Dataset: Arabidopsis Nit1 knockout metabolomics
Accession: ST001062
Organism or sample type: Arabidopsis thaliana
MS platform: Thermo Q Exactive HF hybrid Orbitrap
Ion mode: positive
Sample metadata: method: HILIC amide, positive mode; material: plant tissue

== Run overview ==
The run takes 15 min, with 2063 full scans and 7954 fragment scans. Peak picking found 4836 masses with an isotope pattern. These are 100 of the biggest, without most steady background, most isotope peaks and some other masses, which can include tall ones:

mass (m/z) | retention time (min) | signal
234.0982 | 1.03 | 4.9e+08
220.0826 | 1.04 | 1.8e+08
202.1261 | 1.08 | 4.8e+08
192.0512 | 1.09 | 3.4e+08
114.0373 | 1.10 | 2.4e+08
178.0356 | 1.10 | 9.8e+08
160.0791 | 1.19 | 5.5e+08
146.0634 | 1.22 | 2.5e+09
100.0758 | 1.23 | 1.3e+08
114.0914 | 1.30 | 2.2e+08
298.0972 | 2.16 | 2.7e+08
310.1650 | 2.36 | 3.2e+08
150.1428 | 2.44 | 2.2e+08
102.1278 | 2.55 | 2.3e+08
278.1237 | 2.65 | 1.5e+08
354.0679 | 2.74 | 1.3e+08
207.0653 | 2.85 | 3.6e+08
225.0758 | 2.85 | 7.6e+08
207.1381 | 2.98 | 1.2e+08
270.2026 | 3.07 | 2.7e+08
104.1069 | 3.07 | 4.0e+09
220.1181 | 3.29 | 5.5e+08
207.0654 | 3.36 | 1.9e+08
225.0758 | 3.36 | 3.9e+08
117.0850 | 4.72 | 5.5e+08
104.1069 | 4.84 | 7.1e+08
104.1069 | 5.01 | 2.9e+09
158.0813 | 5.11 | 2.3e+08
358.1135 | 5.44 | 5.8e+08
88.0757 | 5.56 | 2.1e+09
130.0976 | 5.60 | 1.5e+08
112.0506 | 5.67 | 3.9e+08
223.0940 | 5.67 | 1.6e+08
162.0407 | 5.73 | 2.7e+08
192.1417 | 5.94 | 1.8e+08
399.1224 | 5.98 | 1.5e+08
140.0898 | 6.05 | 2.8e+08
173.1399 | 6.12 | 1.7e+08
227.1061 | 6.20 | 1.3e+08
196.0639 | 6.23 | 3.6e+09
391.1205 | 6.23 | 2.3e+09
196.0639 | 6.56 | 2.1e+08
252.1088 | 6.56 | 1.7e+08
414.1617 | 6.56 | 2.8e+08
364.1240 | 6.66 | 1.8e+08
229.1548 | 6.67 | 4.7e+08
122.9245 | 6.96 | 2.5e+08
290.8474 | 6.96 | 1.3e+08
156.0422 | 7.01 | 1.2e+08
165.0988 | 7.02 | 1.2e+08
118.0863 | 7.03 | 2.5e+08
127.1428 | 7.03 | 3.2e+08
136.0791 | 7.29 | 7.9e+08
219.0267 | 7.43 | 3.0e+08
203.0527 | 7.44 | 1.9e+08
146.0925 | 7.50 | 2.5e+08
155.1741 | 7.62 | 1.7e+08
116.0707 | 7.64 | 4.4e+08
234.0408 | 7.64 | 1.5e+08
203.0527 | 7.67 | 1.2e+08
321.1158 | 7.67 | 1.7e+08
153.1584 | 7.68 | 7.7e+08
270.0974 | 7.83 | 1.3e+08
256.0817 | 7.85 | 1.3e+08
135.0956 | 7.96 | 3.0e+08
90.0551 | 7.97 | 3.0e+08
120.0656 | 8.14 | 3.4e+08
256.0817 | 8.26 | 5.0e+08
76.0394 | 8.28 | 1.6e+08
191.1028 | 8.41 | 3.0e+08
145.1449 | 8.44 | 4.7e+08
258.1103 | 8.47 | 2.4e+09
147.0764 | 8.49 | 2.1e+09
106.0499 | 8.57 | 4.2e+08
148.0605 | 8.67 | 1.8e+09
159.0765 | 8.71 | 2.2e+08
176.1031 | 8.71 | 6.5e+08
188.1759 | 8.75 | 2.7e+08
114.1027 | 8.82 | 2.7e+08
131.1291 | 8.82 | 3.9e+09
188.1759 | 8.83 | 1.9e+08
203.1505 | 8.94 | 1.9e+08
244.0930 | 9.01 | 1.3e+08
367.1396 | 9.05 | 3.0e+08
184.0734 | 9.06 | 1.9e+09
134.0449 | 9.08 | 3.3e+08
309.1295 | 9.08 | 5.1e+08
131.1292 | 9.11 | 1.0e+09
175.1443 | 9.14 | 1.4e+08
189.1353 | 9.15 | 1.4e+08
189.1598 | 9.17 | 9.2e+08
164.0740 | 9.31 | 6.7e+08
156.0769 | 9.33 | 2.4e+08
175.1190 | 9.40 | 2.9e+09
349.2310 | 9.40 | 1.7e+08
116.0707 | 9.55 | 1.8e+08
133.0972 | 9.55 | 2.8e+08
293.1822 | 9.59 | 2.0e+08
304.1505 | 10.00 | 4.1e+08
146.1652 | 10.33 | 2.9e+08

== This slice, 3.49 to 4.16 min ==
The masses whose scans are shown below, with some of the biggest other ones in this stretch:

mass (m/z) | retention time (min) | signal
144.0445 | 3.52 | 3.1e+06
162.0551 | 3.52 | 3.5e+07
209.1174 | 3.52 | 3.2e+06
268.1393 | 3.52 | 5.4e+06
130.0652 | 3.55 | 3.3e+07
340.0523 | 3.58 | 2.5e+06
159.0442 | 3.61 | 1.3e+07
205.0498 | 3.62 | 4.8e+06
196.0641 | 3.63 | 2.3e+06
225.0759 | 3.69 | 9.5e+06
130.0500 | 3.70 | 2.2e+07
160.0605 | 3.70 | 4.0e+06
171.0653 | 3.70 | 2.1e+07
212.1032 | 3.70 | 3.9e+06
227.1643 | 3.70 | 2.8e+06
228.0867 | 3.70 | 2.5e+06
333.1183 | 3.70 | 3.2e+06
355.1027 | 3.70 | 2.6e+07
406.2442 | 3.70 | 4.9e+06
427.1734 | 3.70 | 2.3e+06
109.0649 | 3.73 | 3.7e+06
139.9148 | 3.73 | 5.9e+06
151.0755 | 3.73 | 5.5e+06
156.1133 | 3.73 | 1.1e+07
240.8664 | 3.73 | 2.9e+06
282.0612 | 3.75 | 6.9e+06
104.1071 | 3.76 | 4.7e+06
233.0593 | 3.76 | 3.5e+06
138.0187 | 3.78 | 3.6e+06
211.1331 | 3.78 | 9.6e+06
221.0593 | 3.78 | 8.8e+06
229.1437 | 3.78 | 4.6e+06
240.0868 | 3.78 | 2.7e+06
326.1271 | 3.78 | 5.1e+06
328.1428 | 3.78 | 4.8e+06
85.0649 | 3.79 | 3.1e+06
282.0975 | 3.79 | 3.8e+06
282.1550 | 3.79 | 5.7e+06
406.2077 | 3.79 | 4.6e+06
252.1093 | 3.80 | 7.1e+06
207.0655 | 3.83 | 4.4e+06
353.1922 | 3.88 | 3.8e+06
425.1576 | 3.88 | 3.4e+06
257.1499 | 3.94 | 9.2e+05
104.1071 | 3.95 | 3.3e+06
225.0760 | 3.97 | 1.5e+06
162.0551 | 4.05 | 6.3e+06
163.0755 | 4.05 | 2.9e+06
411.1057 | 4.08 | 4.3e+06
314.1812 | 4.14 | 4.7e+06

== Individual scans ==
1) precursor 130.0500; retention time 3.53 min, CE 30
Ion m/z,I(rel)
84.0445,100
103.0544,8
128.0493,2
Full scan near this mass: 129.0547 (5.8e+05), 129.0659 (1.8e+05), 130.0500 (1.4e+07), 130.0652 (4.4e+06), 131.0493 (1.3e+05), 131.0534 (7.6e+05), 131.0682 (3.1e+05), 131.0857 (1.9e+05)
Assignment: Composition C5H8NO3+; not identified further. (p = 1.00).
Assigned peaks: m/z 84.0445 C4H6NO+ (loss of CH2O2)
Candidates for C5H7NO3 [M+H]+, with the chance of each: Pyroglutamic acid, O=C1CCC(C(=O)O)N1 0.18; not listed 0.82

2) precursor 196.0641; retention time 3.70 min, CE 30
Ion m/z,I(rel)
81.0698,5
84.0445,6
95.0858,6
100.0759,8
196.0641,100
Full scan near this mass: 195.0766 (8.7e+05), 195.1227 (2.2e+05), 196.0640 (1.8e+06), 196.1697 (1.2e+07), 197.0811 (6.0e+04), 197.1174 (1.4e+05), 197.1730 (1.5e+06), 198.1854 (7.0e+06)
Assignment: Likely MES, O=S(=O)(O)CCN1CCOCC1 (C6H13NO4S, [M+H]+). (p = 0.75) The spectrum may be mixed.
Assigned peaks: m/z 196.0641 precursor; m/z 100.0759 C5H10NO+ methylene-morpholinium; m/z 84.0445 C4H6NO+; m/z 81.0698 C6H9+
Candidates for C6H13NO4S [M+H]+, with the chance of each: MES, O=S(=O)(O)CCN1CCOCC1 0.75; not listed 0.25

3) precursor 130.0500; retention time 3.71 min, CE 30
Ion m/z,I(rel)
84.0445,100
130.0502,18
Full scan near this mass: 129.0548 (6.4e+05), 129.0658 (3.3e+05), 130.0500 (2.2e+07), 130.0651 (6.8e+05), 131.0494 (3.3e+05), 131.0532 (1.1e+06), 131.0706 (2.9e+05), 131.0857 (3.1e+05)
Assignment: Composition C5H8NO3+; not identified further. This scan alone may not settle the call. (p = 0.98).
Assigned peaks: m/z 130.0502 precursor; m/z 84.0445 C4H6NO+ (loss of CH2O2)
Candidates for C5H7NO3 [M+H]+, with the chance of each: Pyroglutamic acid, O=C1CCC(C(=O)O)N1 0.27; 2-methylidene-1,3-oxazolidine-4-carboxylic acid, C=C1NC(C(=O)O)CO1 0.04; not listed 0.69

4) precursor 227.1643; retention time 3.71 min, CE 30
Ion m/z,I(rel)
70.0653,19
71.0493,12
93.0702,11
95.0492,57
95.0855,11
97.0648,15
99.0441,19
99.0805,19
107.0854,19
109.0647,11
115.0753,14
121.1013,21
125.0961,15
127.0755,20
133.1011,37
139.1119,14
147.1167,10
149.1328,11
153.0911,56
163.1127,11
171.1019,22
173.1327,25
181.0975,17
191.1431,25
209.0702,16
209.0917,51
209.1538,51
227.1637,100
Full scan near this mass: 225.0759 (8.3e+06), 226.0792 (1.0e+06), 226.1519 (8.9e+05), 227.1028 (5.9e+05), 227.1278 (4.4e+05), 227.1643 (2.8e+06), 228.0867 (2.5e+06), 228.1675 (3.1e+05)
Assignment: Precursor loses H2O to 209.1538, 2 H2O to 191.1431, 3 H2O to 173.1327, C4H8 to 171.1019. By mass alone: 171.1019 C9H15O3+, 153.0911 C9H13O2+, 149.1328 C11H17+, 139.1119 C9H15O+, 127.0755 C7H11O2+, 125.0961 C8H13O+, 121.1013 C9H13+, 115.0753 C6H11O2+, 109.0647 C7H9O+, 107.0854 C8H11+, 99.0805 C6H11O+, 99.0441 C5H7O2+, 97.0648 C6H9O+, 95.0855 C7H11+, 95.0492 C6H7O+, 93.0702 C7H9+, 71.0493 C4H7O+. No formula scored well. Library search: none.

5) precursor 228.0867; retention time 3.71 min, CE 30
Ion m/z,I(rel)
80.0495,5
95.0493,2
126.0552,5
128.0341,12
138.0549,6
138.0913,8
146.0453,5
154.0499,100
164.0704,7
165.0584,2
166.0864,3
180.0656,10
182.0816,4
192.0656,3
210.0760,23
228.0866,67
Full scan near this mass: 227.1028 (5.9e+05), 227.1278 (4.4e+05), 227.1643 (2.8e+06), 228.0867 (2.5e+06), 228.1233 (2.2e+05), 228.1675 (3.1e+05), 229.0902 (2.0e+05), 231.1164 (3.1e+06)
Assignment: Composition C10H14NO5+; not identified further. (p = 0.99).
Assigned peaks: m/z 228.0866 precursor; m/z 210.0760 C10H12NO4+ (loss of H2O); m/z 180.0656 C9H10NO3+ (loss of CH4O2); m/z 164.0704 C9H10NO2+ (loss of CH2O2 + H2O); m/z 154.0499 C7H8NO3+ (loss of C3H6O2); m/z 146.0453 C5H8NO4+ (loss of C5H6O); m/z 138.0913 C8H12NO+ (loss of C2H2O4); m/z 138.0549 C7H8NO2+ (loss of C3H6O3); m/z 128.0341 C5H6NO3+ (loss of C5H8O2); m/z 126.0552 C6H8NO2+ (loss of C4H6O3); m/z 80.0495 C5H6N+ (loss of C5H8O5)

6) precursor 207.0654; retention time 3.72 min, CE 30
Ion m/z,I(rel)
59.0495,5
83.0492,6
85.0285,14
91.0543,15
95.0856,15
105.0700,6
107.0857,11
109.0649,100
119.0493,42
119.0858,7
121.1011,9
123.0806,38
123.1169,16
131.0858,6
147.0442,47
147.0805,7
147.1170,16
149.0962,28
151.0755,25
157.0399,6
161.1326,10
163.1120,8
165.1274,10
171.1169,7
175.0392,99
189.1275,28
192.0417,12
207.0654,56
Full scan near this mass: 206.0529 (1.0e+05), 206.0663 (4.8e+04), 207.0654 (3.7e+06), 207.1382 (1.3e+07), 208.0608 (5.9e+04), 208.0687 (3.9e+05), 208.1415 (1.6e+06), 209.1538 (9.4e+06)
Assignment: [M+H-H2O]+ of C11H12O5; probably Sinapic acid, COc1cc(C=CC(=O)O)cc(OC)c1O or a near isomer. (p = 0.80) The spectrum may be mixed.
Assigned peaks: m/z 207.0654 precursor; m/z 192.0417 C10H8O4+•; m/z 175.0392 C10H7O3+ (loss of CH4O); m/z 151.0755 C9H11O2+ (loss of C2O2); m/z 147.0442 C9H7O2+ (loss of C2H4O2); m/z 123.0806 C8H11O+ (loss of C3O3); m/z 119.0858 C9H11+ (loss of C2O4); m/z 119.0493 C8H7O+ (loss of C3H4O3); m/z 109.0649 C7H9O+ (loss of C4H2O3); m/z 107.0857 C8H11+ (loss of C3O4); m/z 105.0700 C8H9+ (loss of C3H2O4); m/z 91.0543 C7H7+ (loss of C4H4O4); m/z 85.0285 C4H5O2+ (loss of C7H6O2); m/z 83.0492 C5H7O+ (loss of C6H4O3); m/z 59.0495 C3H7O+ (loss of C8H4O3)
Candidates for C11H12O5 [M+H-H2O]+, with the chance of each: Sinapic acid, COc1cc(C=CC(=O)O)cc(OC)c1O 0.49; 3-hydroxy-1-(4-hydroxy-3,5-dimethoxyphenyl)prop-2-en-1-one, COc1cc(C(=O)C=CO)cc(OC)c1O 0.03; not listed 0.48

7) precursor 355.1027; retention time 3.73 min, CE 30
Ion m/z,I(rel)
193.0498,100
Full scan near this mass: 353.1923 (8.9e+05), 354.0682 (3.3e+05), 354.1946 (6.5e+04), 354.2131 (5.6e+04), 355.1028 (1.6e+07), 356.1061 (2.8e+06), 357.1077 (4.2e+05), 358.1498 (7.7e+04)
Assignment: [M+H]+ of C16H18O9; probably Scopolin, COc1cc2ccc(=O)oc2cc1OC1OC(CO)C(O)C(O)C1O or a near isomer. (p = 0.70). Likely class: Coumarins and derivatives.
Assigned peaks: m/z 193.0498 C10H9O4+ (loss of C6H10O5)

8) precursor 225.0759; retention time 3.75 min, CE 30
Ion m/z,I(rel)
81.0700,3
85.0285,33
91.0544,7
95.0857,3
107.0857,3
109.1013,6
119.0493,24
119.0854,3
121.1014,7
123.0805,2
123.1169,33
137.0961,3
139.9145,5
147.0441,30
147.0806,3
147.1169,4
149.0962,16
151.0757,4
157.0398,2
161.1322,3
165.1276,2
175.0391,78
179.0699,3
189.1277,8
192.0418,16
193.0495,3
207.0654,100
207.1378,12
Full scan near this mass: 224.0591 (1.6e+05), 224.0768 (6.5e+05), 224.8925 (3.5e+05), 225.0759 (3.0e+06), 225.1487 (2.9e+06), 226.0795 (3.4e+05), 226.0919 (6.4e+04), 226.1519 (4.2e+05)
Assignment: [M+H]+ of C11H12O5; best candidate, uncertain: Sinapic acid, COc1cc(C=CC(=O)O)cc(OC)c1O. (p = 0.65) Likely class: Cinnamic acids and derivatives. The spectrum may be mixed.
Assigned peaks: m/z 207.0654 C11H11O4+ (loss of H2O); m/z 192.0418 C10H8O4+•; m/z 175.0391 C10H7O3+; m/z 151.0757 C9H11O2+ (loss of C2H2O3); m/z 147.0441 C9H7O2+ (loss of C2H6O3); m/z 119.0493 C8H7O+ (loss of C3H6O4); m/z 109.1013 C8H13+ (loss of C3O5); m/z 91.0544 C7H7+ (loss of C4H6O5); m/z 85.0285 C4H5O2+ (loss of C7H8O3)
Candidates for C11H12O5 [M+H]+, with the chance of each: Sinapic acid, COc1cc(C=CC(=O)O)cc(OC)c1O 0.65; not listed 0.35

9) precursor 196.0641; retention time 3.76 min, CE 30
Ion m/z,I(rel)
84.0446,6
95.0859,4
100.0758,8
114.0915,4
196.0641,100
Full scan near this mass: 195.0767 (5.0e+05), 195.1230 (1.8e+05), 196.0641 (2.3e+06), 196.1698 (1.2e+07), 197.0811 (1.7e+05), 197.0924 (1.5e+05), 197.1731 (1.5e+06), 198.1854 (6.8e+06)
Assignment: [M+H]+ of C6H13NO4S; probably MES, O=S(=O)(O)CCN1CCOCC1 or a near isomer. (p = 0.84) Likely class: Oxazinanes. The spectrum may be mixed.
Assigned peaks: m/z 196.0641 precursor; m/z 114.0915 C6H12NO+ (loss of H2O3S); m/z 100.0758 C5H10NO+ (loss of CH4O3S); m/z 84.0446 C4H6NO+
Candidates for C6H13NO4S [M+H]+, with the chance of each: MES, O=S(=O)(O)CCN1CCOCC1 0.47; not listed 0.53

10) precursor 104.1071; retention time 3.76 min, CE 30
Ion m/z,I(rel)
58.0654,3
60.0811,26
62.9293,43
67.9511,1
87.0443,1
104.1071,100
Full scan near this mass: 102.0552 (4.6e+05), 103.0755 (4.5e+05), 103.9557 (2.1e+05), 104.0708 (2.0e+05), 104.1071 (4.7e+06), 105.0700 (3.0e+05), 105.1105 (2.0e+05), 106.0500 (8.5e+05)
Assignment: Likely Choline, C[N+](C)(C)CCO (C5H14NO, [M]+).

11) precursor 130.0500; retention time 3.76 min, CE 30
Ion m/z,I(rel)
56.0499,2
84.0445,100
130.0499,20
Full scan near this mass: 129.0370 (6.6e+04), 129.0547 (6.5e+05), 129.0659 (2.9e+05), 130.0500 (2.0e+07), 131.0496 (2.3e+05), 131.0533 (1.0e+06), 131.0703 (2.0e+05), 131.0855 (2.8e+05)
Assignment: Ion C5H8NO3+, likely [M+H]+ of C5H7NO3; structure open. (p = 0.77).
Assigned peaks: m/z 130.0499 precursor; m/z 84.0445 C4H6NO+ (loss of CH2O2)
Candidates for C5H7NO3 [M+H]+, with the chance of each: Pyroglutamic acid, O=C1CCC(C(=O)O)N1 0.30; 2-methylidene-1,3-oxazolidine-4-carboxylic acid, C=C1NC(C(=O)O)CO1 0.04; 6-oxa-1-azabicyclo[3.1.0]hexane-2-carboxylic acid, O=C(O)C1CCC2ON21 0.03; not listed 0.63

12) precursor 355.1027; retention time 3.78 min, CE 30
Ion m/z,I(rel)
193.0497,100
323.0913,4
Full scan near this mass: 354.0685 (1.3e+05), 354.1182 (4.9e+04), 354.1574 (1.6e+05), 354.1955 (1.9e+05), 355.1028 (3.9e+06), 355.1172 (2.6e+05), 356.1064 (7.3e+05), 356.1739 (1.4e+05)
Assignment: Ion C16H19O9+, likely [M+H]+ of C16H18O9; structure open. (p = 0.99).
Assigned peaks: m/z 193.0497 C10H9O4+ (loss of C6H10O5)

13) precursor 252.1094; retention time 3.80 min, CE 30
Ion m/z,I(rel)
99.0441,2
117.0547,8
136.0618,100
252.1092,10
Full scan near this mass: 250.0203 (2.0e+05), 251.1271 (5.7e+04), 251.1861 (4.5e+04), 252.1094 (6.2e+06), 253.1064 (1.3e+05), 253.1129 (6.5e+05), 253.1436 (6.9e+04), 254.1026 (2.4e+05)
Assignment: [M+H]+ of C10H13N5O3; best candidate, uncertain: Deoxyadenosine, Nc1ncnc2c1ncn2C1CC(O)C(CO)O1. (p = 0.56).
Assigned peaks: m/z 252.1092 precursor; m/z 136.0618 C5H6N5+ (loss of C5H8O3); m/z 117.0547 C5H9O3+ (loss of C5H5N5)
Candidates for C10H13N5O3 [M+H]+, with the chance of each: Deoxyadenosine, Nc1ncnc2c1ncn2C1CC(O)C(CO)O1 0.56; 5'-deoxyadenosine, CC1OC(n2cnc3c(N)ncnc32)C(O)C1O 0.05; not listed 0.39

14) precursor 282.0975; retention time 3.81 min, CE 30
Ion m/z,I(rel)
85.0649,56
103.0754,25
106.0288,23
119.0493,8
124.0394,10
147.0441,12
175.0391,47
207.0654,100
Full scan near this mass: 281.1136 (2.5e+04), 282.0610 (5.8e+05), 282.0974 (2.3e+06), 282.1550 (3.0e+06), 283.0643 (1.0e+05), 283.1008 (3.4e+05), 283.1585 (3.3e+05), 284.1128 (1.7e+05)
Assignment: [M+H]+ of C13H15NO6; a weak lead is COc1cc(C=CC(=O)NCC(=O)O)cc(OC)c1O or something close to it. (p = 0.51) The spectrum may be mixed.
Assigned peaks: m/z 207.0654 C11H11O4+ (loss of C2H5NO2); m/z 175.0391 C10H7O3+ (loss of C3H9NO3); m/z 147.0441 C9H7O2+ (loss of C4H9NO4); m/z 124.0394 C6H6NO2+ (loss of C7H10O4); m/z 119.0493 C8H7O+ (loss of C5H9NO5); m/z 106.0288 C6H4NO+ (loss of C7H12O5); m/z 103.0754 C5H11O2+ (loss of C8H5NO4); m/z 85.0649 C5H9O+ (loss of C8H7NO5)
Candidates for C13H15NO6 [M+H]+, with the chance of each: COc1cc(C=CC(=O)NCC(=O)O)cc(OC)c1O 0.41; COc1cc(C=CC(=O)O)cc(OC)c1OC(=O)CN (in silico) 0.07; not listed 0.52

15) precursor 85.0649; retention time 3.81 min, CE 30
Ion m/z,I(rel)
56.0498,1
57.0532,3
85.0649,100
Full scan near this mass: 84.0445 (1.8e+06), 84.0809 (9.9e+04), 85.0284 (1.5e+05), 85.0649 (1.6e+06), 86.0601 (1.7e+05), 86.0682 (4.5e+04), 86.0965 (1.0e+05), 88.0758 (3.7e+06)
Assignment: Composition C5H9O+; not identified further. This scan alone may not settle the call.

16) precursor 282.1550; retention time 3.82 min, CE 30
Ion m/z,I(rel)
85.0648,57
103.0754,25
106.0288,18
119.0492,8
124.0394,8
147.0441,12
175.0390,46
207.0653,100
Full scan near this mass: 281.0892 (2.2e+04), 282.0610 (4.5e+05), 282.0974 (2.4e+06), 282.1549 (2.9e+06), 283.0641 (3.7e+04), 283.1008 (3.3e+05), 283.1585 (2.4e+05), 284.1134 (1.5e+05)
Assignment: Ion C11H24NO7+, likely [M+NH4]+ of C11H20O7; structure open. Much of the strong signal is not assigned to this ion. The spectrum may be mixed.

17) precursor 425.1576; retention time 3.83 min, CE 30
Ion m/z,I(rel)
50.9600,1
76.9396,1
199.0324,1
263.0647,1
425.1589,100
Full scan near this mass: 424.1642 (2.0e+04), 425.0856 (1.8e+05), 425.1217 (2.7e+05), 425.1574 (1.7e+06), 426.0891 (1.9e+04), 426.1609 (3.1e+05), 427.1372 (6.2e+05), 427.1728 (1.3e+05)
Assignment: Best ion formula, uncertain: C22H26NaO7+. This scan alone may not settle the call.

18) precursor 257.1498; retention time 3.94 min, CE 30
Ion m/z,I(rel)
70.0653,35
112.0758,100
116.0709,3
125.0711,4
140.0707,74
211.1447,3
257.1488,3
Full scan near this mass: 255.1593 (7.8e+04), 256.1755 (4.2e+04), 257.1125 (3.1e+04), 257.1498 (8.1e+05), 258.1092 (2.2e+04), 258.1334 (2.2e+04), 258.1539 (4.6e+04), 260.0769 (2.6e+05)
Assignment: Composition C12H21N2O4+; not identified further. (p = 1.00). Likely class: Carboxylic acids and derivatives.
Assigned peaks: m/z 257.1488 precursor; m/z 140.0707 C7H10NO2+ (loss of C5H11NO2); m/z 125.0711 C6H9N2O+ (loss of C6H12O3); m/z 112.0758 C6H10NO+ (loss of C6H11NO3); m/z 70.0653 C4H8N+ (loss of C8H13NO4)

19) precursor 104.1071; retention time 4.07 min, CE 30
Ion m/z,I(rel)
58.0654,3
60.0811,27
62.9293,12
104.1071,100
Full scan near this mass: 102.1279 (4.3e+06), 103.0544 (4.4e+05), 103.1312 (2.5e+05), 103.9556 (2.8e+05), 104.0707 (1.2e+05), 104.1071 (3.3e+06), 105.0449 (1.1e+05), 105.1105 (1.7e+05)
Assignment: Likely Choline, C[N+](C)(C)CCO (C5H14NO, [M]+). (p = 0.81). Likely class: Organonitrogen compounds.
Assigned peaks: m/z 104.1071 precursor; m/z 60.0811 C3H10N+ protonated trimethylamine; m/z 58.0654 C3H8N+ dimethyliminium
Candidates for C5H14NO [M]+, with the chance of each: Choline, C[N+](C)(C)CCO 0.81; not listed 0.19

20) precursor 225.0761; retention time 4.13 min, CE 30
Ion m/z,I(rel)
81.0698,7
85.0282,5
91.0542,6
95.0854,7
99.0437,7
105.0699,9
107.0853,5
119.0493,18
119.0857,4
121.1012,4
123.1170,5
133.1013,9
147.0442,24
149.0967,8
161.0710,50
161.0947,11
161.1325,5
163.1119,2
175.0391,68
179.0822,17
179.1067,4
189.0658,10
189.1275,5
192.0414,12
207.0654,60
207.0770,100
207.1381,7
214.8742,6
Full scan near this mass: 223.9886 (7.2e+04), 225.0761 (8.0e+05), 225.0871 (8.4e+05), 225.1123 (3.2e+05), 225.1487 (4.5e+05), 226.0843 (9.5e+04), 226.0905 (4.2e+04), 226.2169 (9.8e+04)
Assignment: Composition C11H13O5+; not identified further. The spectrum may be mixed.

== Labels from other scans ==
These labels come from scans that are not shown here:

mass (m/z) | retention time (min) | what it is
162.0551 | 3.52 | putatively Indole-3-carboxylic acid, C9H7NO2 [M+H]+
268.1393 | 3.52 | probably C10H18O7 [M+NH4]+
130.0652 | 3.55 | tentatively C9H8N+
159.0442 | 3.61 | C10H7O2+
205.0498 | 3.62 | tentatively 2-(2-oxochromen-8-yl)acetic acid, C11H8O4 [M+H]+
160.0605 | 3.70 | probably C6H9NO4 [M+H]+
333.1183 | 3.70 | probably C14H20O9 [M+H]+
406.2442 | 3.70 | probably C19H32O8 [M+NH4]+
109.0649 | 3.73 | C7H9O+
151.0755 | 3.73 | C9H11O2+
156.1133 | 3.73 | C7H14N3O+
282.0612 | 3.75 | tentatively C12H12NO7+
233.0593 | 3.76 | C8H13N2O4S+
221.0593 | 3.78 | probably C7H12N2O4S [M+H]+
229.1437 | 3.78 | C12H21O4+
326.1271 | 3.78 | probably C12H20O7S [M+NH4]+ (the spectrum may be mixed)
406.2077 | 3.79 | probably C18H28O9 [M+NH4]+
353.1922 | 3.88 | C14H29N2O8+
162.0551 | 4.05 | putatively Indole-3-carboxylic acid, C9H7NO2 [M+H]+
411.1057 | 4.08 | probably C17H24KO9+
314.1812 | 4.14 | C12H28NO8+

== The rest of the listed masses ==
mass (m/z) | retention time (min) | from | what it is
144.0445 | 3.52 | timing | probably [M+H-H2O]+ of the molecule that gives 162.0551 (putatively Indole-3-carboxylic acid)
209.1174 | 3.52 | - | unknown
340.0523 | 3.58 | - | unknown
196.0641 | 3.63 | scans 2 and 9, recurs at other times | likely MES, C6H13NO4S [M+H]+ (the spectrum may be mixed), usually a lab contaminant (perhaps background, or a peak's tail)
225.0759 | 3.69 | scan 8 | tentatively Sinapic acid, C11H12O5 [M+H]+ (the spectrum may be mixed)
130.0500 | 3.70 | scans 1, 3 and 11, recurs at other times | probably C5H7NO3 [M+H]+ (perhaps background, or a peak's tail)
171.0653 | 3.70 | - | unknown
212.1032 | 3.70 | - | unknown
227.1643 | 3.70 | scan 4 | unknown
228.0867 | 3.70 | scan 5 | C10H14NO5+
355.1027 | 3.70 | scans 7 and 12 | likely Scopolin or an isomer, C16H18O9 [M+H]+
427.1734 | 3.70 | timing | probably [M+K]+ of the molecule that gives 406.2442 (C19H32O8)
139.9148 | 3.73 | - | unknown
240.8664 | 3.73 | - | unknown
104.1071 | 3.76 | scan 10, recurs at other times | likely Choline, C5H14NO [M]+ (perhaps background, or a peak's tail)
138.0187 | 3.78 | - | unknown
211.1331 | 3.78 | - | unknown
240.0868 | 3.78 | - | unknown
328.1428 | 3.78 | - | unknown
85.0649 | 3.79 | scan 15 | probably C5H9O+
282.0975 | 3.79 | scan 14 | tentatively COc1cc(C=CC(=O)NCC(=O)O)cc(OC)c1O or an isomer, C13H15NO6 [M+H]+ (the spectrum may be mixed)
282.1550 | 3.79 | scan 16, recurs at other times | probably C11H20O7 [M+NH4]+ (the spectrum may be mixed) (perhaps background, or a peak's tail)
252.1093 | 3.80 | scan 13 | tentatively Deoxyadenosine, C10H13N5O3 [M+H]+
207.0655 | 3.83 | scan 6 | likely Sinapic acid or an isomer, C11H12O5 [M+H-H2O]+ (the spectrum may be mixed)
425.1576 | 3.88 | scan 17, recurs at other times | tentatively C22H26NaO7+ (perhaps background, or a peak's tail)
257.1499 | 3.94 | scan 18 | C12H21N2O4+
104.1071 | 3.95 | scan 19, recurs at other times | likely Choline, C5H14NO [M]+ (perhaps background, or a peak's tail)
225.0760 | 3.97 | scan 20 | probably C11H13O5+ (the spectrum may be mixed)
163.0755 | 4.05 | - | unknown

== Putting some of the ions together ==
- At 3.52 min, 2 masses probably come from one molecule, putatively Indole-3-carboxylic acid (C9H7NO2): 162.0551 [M+H]+ and 144.0445 [M+H-H2O]+.
- At 3.70 min, 2 masses probably come from one molecule, C19H32O8: 406.2442 [M+NH4]+ and 427.1734 [M+K]+.